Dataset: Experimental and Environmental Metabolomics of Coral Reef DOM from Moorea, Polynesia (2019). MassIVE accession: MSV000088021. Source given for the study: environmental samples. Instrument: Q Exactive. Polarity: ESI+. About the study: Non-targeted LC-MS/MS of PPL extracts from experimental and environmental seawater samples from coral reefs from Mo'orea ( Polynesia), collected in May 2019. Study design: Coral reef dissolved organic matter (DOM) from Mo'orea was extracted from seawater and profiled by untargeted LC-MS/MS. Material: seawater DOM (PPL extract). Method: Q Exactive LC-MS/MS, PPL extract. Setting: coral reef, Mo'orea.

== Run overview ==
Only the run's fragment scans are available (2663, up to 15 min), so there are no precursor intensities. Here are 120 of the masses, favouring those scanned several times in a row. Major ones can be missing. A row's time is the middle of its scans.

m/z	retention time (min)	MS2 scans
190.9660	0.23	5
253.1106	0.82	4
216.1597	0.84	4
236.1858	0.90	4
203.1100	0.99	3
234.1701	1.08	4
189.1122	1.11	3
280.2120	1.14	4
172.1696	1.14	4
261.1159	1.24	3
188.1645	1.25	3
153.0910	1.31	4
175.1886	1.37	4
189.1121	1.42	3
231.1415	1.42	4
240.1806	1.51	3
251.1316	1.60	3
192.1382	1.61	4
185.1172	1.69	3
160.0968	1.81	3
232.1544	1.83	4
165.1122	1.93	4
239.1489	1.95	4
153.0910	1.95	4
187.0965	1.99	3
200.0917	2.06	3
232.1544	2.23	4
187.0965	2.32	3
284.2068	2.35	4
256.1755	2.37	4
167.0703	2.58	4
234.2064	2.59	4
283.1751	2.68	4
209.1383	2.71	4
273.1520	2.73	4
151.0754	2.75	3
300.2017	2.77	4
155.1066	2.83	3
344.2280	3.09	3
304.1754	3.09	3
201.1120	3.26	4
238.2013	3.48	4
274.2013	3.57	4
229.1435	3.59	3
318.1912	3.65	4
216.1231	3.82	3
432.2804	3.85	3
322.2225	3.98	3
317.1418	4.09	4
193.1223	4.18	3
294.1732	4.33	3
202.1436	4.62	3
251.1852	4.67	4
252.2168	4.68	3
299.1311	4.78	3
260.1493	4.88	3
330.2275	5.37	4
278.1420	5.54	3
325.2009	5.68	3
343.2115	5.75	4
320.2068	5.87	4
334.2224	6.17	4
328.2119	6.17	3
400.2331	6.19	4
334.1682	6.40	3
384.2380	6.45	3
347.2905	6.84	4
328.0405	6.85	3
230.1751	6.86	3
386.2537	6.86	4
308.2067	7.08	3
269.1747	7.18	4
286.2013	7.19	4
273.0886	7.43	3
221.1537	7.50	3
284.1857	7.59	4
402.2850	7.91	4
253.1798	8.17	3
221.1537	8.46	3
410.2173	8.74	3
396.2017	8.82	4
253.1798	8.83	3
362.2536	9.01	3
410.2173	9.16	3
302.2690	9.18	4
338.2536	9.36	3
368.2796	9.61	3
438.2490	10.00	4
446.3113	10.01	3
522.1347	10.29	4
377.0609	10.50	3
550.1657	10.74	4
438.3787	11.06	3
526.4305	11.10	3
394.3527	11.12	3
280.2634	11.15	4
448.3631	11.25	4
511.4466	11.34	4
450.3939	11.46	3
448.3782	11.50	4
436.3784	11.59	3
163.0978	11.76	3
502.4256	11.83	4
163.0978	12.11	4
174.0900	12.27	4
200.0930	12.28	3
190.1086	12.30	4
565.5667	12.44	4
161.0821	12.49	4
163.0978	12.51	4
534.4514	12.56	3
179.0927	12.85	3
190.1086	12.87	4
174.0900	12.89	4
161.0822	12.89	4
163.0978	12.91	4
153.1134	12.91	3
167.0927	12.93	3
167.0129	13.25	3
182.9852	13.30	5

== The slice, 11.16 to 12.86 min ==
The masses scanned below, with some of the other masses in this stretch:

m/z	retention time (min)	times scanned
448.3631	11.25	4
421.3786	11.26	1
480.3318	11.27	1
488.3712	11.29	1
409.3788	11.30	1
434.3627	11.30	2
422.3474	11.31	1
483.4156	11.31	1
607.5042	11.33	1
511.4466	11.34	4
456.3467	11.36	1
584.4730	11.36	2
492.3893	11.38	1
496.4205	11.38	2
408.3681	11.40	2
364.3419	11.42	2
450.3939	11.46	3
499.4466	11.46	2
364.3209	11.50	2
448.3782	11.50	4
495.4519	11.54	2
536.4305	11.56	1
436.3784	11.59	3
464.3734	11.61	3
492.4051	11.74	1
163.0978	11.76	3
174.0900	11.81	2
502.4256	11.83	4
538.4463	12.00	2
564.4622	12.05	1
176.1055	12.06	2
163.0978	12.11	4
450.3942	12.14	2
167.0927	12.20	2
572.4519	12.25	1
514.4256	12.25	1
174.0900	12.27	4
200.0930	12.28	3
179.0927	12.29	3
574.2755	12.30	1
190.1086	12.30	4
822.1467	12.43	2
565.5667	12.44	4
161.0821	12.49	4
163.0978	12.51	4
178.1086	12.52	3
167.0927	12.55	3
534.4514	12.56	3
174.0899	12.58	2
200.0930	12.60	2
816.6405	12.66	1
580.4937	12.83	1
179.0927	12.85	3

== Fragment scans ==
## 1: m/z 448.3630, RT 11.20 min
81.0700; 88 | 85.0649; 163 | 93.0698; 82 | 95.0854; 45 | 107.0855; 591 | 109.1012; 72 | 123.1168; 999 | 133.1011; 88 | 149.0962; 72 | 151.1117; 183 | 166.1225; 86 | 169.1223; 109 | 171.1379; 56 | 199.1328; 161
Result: C24H50NO6+; most likely C24H46O6 as [M+NH4]+. No structure assigned. This scan alone may not settle the call.
Annotated peaks:
  199.1328 C11H19O3+
  171.1379 C10H19O2+
  169.1223 C10H17O2+
  166.1225 C10H16NO+
  151.1117 C10H15O+
  149.0962 C10H13O+
  123.1168 C9H15+
  109.1012 C8H13+
  107.0855 C8H11+
  95.0854 C7H11+
  93.0698 C7H9+
  85.0649 C5H9O+
  81.0700 C6H9+

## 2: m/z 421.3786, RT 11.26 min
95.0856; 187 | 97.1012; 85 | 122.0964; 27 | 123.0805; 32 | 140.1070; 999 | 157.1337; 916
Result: Ion formula probably C26H49N2O2+.
Annotated peaks:
  157.1337 C8H17N2O+
  140.1070 C8H14NO+
  97.1012 C7H13+
  95.0856 C7H11+

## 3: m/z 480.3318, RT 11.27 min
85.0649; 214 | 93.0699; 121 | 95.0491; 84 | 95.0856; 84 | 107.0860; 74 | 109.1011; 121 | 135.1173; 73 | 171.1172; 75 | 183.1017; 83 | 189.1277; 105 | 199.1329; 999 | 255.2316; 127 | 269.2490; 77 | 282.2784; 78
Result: Ion formula probably C27H46NO6+.
Annotated peaks:
  282.2784 C18H36NO+
  255.2316 C16H31O2+
  199.1329 C11H19O3+
  189.1277 C13H17O+
  183.1017 C10H15O3+
  171.1172 C13H15+
  135.1173 C10H15+
  109.1011 C8H13+
  107.0860 C8H11+
  95.0856 C7H11+
  95.0491 C6H7O+
  93.0699 C7H9+
  85.0649 C5H9O+

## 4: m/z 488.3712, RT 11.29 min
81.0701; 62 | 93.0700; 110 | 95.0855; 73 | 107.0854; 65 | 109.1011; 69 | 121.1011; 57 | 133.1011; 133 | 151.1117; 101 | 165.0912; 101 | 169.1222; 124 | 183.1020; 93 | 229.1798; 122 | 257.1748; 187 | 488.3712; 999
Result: C28H51NNaO4+; most likely C28H51NO4 as [M+Na]+. No structure assigned. Another ion of the same compound would help confirm this.
Annotated peaks:
  488.3712 precursor
  257.1748 C14H25O4+
  229.1798 C13H25O3+
  183.1020 C10H15O3+
  169.1222 C10H17O2+
  165.0912 C10H13O2+
  151.1117 C10H15O+
  109.1011 C8H13+
  107.0854 C8H11+
  95.0855 C7H11+
  93.0700 C7H9+
  81.0701 C6H9+

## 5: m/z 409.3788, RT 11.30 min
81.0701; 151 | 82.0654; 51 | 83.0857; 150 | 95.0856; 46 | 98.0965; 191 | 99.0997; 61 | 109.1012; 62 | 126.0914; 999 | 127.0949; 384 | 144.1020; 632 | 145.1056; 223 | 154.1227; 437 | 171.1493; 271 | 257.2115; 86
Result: C25H49N2O2+; most likely C25H48N2O2 as [M+H]+. No structure assigned. This scan alone may not settle the call.
Annotated peaks:
  171.1493 C9H19N2O+
  154.1227 C9H16NO+
  144.1020 C7H14NO2+
  126.0914 C7H12NO+
  109.1012 C8H13+
  98.0965 C6H12N+
  95.0856 C7H11+
  83.0857 C6H11+
  82.0654 C5H8N+
  81.0701 C6H9+

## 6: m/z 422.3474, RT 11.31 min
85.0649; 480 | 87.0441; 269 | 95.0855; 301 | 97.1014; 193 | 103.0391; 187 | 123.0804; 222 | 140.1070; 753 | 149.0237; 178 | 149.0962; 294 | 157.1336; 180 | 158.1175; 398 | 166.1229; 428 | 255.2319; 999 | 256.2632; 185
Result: The ion is C22H48NO6+. Class: Fatty Acyls.
Annotated peaks:
  256.2632 C16H34NO+
  166.1229 C10H16NO+
  158.1175 C8H16NO2+
  149.0962 C10H13O+
  103.0391 C4H7O3+
  97.1014 C7H13+
  95.0855 C7H11+
  87.0441 C4H7O2+
  85.0649 C5H9O+

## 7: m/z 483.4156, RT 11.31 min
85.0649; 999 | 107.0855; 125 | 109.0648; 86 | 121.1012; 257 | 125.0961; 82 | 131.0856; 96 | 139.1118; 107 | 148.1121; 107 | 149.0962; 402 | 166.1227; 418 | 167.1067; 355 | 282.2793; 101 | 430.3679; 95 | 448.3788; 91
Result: Comes out with scan 4, and the two masses fit one molecule, C28H51NO4, as [M+Na]+ there and [M+NH4]+ here. The ion is then C28H55N2O4+.
Annotated peaks:
  448.3788 C28H50NO3+
  430.3679 C28H48NO2+
  282.2793 C18H36NO+
  167.1067 C10H15O2+
  166.1227 C10H16NO+
  149.0962 C10H13O+
  148.1121 C10H14N+
  139.1118 C9H15O+
  131.0856 C10H11+
  125.0961 C8H13O+
  109.0648 C7H9O+
  107.0855 C8H11+
  85.0649 C5H9O+

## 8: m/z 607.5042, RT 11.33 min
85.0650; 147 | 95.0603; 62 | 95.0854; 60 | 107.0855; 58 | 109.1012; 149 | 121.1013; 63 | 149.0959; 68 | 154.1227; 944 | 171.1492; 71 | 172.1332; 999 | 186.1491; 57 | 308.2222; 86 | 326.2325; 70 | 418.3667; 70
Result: Ion formula probably C36H67N2O5+.
Annotated peaks:
  326.2325 C18H32NO4+
  308.2222 C18H30NO3+
  186.1491 C10H20NO2+
  172.1332 C9H18NO2+
  171.1492 C9H19N2O+
  154.1227 C9H16NO+
  149.0959 C10H13O+
  109.1012 C8H13+
  107.0855 C8H11+
  95.0854 C7H11+
  95.0603 C5H7N2+
  85.0650 C5H9O+

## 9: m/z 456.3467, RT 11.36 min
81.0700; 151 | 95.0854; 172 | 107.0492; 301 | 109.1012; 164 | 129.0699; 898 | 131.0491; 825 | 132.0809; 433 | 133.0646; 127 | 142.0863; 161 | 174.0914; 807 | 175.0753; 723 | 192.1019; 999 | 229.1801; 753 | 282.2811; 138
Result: The ion is C29H46NO3+.
Annotated peaks:
  229.1801 C13H25O3+
  192.1019 C11H14NO2+
  175.0753 C11H11O2+
  174.0914 C11H12NO+
  142.0863 C7H12NO2+
  133.0646 C9H9O+
  132.0809 C9H10N+
  131.0491 C9H7O+
  129.0699 C10H9+
  109.1012 C8H13+
  107.0492 C7H7O+
  95.0854 C7H11+
  81.0700 C6H9+

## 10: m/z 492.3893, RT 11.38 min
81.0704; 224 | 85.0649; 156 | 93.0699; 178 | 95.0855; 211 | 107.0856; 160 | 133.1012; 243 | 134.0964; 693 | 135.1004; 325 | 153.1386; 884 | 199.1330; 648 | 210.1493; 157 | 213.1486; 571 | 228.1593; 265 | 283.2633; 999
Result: Ion formula probably C26H54NO7+. Another ion of the same compound would help confirm this.
Annotated peaks:
  283.2633 C18H35O2+
  228.1593 C12H22NO3+
  213.1486 C12H21O3+
  210.1493 C12H20NO2+
  199.1330 C11H19O3+
  134.0964 C9H12N+
  107.0856 C8H11+
  95.0855 C7H11+
  93.0699 C7H9+
  85.0649 C5H9O+
  81.0704 C6H9+

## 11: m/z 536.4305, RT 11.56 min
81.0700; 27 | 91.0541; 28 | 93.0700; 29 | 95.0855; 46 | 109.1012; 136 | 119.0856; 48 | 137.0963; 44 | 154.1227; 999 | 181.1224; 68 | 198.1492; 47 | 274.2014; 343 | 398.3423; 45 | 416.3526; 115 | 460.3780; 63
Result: The ion is C32H58NO5+.
Annotated peaks:
  460.3780 C29H50NO3+
  416.3526 C27H46NO2+
  274.2014 C14H28NO4+
  198.1492 C11H20NO2+
  181.1224 C11H17O2+
  154.1227 C9H16NO+
  137.0963 C9H13O+
  119.0856 C9H11+
  109.1012 C8H13+
  95.0855 C7H11+

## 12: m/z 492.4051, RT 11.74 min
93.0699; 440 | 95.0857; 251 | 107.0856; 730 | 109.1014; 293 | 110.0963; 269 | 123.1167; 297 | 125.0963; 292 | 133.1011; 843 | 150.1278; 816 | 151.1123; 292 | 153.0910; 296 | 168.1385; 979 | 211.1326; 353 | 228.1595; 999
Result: The ion is C30H54NO4+.
Annotated peaks:
  228.1595 C12H22NO3+
  211.1326 C12H19O3+
  168.1385 C10H18NO+
  153.0910 C9H13O2+
  151.1123 C10H15O+
  150.1278 C10H16N+
  125.0963 C8H13O+
  123.1167 C9H15+
  110.0963 C7H12N+
  109.1014 C8H13+
  107.0856 C8H11+
  95.0857 C7H11+
  93.0699 C7H9+

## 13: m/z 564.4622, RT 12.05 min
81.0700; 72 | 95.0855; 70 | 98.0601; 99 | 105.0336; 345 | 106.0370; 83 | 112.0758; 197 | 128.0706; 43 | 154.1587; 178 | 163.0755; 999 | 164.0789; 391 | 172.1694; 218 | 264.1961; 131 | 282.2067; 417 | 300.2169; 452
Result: The ion is C34H62NO5+.
Annotated peaks:
  300.2169 C16H30NO4+
  282.2067 C16H28NO3+
  264.1961 C16H26NO2+
  172.1694 C10H22NO+
  163.0755 C10H11O2+
  154.1587 C10H20N+
  128.0706 C6H10NO2+
  112.0758 C6H10NO+
  105.0336 C7H5O+
  98.0601 C5H8NO+
  95.0855 C7H11+
  81.0700 C6H9+

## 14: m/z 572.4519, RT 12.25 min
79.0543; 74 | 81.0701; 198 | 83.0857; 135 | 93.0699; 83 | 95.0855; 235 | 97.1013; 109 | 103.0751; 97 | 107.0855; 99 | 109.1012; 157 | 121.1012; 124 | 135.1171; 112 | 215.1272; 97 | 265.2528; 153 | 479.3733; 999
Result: Candidate ion formulas, none certain: C32H62NO7+ 0.86. Under C32H62NO7+: fragment formulas: 479.3733 C29H51O5+, 265.2528 C18H33O+, 215.1272 C11H19O4+, 135.1171 C10H15+, 109.1012 C8H13+, 107.0855 C8H11+, 103.0751 C5H11O2+, 97.1013 C7H13+, 95.0855 C7H11+, 93.0699 C7H9+, 83.0857 C6H11+, 81.0701 C6H9+, 79.0543 C6H7+.

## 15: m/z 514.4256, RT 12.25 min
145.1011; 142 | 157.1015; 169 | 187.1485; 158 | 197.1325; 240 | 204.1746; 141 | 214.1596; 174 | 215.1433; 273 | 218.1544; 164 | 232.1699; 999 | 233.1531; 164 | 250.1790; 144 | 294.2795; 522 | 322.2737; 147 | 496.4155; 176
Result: Ion formula probably C33H56NO3+.
Annotated peaks:
  496.4155 C33H54NO2+
  322.2737 C20H36NO2+
  294.2795 C19H36NO+
  233.1531 C15H21O2+
  232.1699 C15H22NO+
  218.1544 C14H20NO+
  215.1433 C15H19O+
  214.1596 C15H20N+
  204.1746 C14H22N+
  197.1325 C15H17+
  187.1485 C14H19+
  157.1015 C12H13+
  145.1011 C11H13+

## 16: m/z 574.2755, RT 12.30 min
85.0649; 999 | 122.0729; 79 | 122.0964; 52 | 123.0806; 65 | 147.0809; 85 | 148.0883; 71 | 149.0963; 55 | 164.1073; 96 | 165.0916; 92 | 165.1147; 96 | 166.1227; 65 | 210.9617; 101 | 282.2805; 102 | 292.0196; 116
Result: Candidate ion formulas, none certain: C29H40N3O9+ 0.19. Fragments with one fitting formula: 166.1227 C10H16NO+, 164.1073 C10H14NO+, 149.0963 C10H13O+, 122.0964 C8H12N+, 85.0649 C5H9O+.

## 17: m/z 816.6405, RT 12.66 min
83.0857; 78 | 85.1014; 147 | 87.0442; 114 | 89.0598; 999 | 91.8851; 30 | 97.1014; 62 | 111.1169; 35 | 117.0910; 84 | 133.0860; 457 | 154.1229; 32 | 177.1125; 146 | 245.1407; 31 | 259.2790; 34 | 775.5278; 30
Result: C42H90NO13+; most likely C42H86O13 as [M+NH4]+. No structure assigned. Class: Organooxygen compounds.
Ranked candidates for C42H86O13 [M+NH4]+:
  49% CCCCCCCCCCCCCCCCCCOCCOCCOCCOCCOCCOCCOCCOCCOCCOCCOCCOCCO
  51% something else
Annotated peaks:
  177.1125 C8H17O4+
  117.0910 C6H13O2+
  97.1014 C7H13+
  89.0598 C4H9O2+
  87.0442 C4H7O2+
  85.1014 C6H13+
  83.0857 C6H11+

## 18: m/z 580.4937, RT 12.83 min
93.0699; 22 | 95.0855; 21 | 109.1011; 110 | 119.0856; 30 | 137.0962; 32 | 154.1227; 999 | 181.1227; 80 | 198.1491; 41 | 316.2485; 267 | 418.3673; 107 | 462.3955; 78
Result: The ion is C35H66NO5+.
Annotated peaks:
  462.3955 C29H52NO3+
  418.3673 C27H48NO2+
  316.2485 C17H34NO4+
  198.1491 C11H20NO2+
  181.1227 C11H17O2+
  154.1227 C9H16NO+
  109.1011 C8H13+

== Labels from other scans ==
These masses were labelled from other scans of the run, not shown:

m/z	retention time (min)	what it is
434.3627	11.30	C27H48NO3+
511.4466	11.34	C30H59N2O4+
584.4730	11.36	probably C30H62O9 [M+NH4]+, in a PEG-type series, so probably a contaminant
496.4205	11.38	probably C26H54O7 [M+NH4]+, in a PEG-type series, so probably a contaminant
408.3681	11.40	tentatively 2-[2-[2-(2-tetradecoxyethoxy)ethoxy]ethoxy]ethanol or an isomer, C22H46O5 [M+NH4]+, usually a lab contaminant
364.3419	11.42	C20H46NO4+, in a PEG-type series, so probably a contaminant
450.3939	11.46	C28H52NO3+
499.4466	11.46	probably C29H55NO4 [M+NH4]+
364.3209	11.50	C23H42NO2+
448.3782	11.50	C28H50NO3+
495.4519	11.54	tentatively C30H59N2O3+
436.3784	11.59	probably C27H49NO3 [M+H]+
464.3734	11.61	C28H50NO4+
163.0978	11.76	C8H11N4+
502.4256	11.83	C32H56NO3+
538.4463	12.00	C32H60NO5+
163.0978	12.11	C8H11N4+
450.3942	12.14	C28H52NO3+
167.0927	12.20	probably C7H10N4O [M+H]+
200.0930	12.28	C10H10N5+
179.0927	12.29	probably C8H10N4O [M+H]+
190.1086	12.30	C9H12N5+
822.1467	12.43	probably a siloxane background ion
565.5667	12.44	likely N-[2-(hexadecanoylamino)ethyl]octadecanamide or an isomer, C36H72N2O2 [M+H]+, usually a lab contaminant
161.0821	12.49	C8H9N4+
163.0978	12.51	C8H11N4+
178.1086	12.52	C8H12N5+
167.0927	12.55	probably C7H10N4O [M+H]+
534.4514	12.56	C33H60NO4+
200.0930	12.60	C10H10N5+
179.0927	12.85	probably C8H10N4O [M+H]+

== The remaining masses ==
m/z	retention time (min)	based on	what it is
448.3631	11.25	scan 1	probably C24H46O6 [M+NH4]+
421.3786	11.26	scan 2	tentatively C26H49N2O2+
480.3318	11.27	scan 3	tentatively C27H46NO6+
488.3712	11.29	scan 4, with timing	probably [M+Na]+ of the molecule that gives 483.4156 (C28H51NO4)
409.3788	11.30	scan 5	probably C25H48N2O2 [M+H]+
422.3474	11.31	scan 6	C22H48NO6+
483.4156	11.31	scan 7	probably C28H51NO4 [M+NH4]+
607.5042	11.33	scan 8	tentatively C36H67N2O5+
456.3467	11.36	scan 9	C29H46NO3+
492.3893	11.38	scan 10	tentatively C26H54NO7+
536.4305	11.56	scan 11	C32H58NO5+
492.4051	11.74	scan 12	C30H54NO4+
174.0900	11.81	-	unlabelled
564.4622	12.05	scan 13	C34H62NO5+
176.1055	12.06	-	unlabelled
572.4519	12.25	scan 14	unlabelled
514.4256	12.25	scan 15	tentatively C33H56NO3+
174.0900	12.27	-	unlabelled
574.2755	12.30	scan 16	unlabelled
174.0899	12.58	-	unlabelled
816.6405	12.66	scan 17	probably C42H86O13 [M+NH4]+, in a PEG-type series, so probably a contaminant
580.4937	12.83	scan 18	C35H66NO5+

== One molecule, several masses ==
- At 11.31 min, 2 masses probably come from one molecule, C28H51NO4: 483.4156 [M+NH4]+ and 488.3712 [M+Na]+.